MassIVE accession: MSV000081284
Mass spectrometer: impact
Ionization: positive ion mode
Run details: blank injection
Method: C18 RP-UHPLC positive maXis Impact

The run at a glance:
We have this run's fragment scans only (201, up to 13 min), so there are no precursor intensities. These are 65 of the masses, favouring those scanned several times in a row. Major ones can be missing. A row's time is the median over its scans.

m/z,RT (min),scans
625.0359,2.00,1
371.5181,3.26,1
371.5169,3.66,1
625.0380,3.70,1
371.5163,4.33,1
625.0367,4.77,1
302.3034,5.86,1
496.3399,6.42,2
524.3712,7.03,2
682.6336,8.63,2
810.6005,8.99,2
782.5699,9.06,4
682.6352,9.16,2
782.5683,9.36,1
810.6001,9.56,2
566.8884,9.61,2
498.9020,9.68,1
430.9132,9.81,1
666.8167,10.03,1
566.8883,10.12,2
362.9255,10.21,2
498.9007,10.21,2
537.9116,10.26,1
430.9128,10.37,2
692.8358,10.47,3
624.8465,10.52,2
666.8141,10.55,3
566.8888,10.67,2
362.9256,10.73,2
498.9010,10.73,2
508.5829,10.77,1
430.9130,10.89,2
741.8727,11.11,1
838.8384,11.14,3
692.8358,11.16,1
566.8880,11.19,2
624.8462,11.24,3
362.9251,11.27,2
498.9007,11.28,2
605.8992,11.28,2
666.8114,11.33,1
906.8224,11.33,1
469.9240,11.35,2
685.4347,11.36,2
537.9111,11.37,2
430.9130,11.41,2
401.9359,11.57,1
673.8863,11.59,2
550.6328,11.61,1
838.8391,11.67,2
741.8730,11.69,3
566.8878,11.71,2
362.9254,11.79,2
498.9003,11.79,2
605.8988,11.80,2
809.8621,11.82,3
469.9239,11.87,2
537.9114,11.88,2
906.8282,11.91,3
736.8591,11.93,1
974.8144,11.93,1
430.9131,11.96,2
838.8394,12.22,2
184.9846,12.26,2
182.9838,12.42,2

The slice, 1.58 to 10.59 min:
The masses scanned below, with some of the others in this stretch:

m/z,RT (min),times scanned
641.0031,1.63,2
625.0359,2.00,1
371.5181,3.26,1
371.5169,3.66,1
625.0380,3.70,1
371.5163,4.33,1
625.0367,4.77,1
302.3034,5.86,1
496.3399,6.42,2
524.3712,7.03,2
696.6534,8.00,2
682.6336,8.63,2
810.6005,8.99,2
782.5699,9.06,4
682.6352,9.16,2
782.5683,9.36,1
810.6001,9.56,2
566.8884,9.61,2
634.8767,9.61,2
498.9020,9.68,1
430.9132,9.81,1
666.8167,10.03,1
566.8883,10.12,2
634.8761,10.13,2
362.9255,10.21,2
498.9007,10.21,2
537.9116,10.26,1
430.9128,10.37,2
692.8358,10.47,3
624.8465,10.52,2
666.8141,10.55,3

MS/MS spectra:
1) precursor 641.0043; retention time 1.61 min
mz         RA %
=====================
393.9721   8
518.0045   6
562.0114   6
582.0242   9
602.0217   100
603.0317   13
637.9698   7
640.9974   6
Reads as inorganic or metal-containing ion. A better scan would help confirm this.

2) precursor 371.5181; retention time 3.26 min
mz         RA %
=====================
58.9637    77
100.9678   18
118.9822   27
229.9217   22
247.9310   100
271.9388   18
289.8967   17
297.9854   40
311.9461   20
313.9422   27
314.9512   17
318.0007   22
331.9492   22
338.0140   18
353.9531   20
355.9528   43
Reads as inorganic or metal-containing ion. A better scan would help confirm this.

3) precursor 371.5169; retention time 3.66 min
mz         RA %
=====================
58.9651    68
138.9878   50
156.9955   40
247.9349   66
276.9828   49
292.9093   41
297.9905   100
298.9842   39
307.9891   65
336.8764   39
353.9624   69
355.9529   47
Reads as inorganic or metal-containing ion. A better scan would help confirm this.

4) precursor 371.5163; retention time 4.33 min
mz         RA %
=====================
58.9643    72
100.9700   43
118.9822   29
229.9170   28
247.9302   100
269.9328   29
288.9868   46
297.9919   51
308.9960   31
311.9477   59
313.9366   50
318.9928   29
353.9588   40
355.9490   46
Reads as inorganic or metal-containing ion. A better scan would help confirm this.

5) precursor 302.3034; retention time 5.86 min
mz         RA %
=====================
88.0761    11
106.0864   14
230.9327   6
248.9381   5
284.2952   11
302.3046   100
Tentative composition C18H40NO2+. A better scan would help confirm this.
Assigned peaks: m/z 88.0761 C4H10NO+ | m/z 106.0864 C4H12NO2+ (loss of C14H28) | m/z 284.2952 C18H38NO+ (loss of H2O) | m/z 302.3046 C18H40NO2+ precursor

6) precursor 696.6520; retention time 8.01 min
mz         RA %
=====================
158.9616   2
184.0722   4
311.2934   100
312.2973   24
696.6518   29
Tentative composition C43H86NO5+.
Assigned peaks: m/z 311.2934 C20H39O2+ | m/z 696.6518 C43H86NO5+ precursor
Structure candidates for C43H86NO5 [M]+, most likely first: 2-hydroxyethyl-methyl-bis(2-octadecanoyloxyethyl)azanium, CCCCCCCCCCCCCCCCCC(=O)OCC[N+](C)(CCO)CCOC(=O)CCCCCCCCCCCCCCCCC 0.48 | not listed 0.52

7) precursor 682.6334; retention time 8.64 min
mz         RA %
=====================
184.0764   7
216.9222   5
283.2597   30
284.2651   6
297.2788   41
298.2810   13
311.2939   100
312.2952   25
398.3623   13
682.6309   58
Tentative composition C42H84NO5+.
Assigned peaks: m/z 297.2788 C19H37O2+ | m/z 311.2939 C20H39O2+ | m/z 398.3623 C24H48NO3+ | m/z 682.6309 C42H84NO5+ precursor

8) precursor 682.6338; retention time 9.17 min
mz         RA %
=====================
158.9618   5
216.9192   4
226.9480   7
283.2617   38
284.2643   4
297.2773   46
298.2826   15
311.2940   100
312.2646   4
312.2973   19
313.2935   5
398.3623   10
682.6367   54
Tentative composition C42H84NO5+.
Assigned peaks: m/z 283.2617 C18H35O2+ | m/z 297.2773 C19H37O2+ | m/z 311.2940 C20H39O2+ | m/z 398.3623 C24H48NO3+ | m/z 682.6367 C42H84NO5+ precursor

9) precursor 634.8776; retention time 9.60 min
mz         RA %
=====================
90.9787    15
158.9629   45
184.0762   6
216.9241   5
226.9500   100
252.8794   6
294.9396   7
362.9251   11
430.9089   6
Reads as salt cluster ion.

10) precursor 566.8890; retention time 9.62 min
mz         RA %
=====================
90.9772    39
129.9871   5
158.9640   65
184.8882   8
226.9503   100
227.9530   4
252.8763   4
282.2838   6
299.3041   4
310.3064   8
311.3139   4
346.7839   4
Reads as salt cluster ion.

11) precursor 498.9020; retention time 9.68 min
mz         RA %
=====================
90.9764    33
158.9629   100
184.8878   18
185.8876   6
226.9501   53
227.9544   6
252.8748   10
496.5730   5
Reads as salt cluster ion.

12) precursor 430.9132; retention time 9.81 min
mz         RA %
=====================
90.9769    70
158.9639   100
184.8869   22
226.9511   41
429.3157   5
Reads as salt cluster ion.

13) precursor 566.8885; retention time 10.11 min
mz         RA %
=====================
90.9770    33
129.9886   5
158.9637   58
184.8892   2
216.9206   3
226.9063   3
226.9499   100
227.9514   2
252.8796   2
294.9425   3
Reads as salt cluster ion.

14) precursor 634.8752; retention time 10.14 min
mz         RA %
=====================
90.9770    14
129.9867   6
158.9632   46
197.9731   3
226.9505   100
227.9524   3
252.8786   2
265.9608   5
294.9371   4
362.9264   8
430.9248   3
Reads as salt cluster ion.

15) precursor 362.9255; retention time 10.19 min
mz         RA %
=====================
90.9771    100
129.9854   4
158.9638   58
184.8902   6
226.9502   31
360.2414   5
Reads as salt cluster ion.

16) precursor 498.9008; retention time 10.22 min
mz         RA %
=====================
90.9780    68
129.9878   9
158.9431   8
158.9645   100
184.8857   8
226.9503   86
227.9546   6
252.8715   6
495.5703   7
Reads as salt cluster ion.

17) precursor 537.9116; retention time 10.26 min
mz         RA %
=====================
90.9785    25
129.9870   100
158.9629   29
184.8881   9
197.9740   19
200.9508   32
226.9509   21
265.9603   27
Reads as inorganic or metal-containing ion.

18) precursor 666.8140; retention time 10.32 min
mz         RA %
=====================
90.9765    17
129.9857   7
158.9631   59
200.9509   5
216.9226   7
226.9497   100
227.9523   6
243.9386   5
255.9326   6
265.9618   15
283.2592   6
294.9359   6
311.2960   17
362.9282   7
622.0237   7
Reads as inorganic or metal-containing ion.

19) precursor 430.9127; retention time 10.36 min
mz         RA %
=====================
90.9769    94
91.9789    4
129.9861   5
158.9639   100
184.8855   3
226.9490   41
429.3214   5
Reads as salt cluster ion.

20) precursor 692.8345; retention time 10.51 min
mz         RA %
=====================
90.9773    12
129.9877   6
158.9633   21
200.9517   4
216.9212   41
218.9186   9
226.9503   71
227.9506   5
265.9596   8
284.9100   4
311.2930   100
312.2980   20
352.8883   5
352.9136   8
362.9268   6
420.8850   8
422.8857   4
Reads as inorganic or metal-containing ion.

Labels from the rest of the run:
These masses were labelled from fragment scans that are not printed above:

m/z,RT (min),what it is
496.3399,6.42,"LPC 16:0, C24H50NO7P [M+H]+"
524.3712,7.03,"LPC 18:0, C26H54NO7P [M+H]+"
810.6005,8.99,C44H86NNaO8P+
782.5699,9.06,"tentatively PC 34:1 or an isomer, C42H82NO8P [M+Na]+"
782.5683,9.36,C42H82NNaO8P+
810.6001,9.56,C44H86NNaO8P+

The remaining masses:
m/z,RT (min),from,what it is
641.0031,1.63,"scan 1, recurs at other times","probably an inorganic or metal-containing ion (perhaps background, or a peak's tail)"
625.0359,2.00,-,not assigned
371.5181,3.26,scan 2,probably an inorganic or metal-containing ion
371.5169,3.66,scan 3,probably an inorganic or metal-containing ion
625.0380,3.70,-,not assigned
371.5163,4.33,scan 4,probably an inorganic or metal-containing ion
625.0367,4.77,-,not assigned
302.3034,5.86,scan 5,tentatively C18H40NO2+
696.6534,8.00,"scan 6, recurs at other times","tentatively C43H86NO5+ (perhaps background, or a peak's tail)"
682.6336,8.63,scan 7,tentatively C42H84NO5+
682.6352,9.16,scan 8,tentatively C42H84NO5+
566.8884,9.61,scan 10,probably a salt cluster ion
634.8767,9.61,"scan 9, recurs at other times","probably a salt cluster ion (perhaps background, or a peak's tail)"
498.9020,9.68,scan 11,probably a salt cluster ion
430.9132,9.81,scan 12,probably a salt cluster ion
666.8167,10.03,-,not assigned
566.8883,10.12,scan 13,probably a salt cluster ion
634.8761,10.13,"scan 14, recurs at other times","probably a salt cluster ion (perhaps background, or a peak's tail)"
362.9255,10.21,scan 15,probably a salt cluster ion
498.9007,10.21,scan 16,probably a salt cluster ion
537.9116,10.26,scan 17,probably an inorganic or metal-containing ion
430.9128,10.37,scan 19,probably a salt cluster ion
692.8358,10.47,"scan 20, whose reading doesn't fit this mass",not assigned
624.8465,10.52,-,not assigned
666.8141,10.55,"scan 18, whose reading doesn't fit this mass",not assigned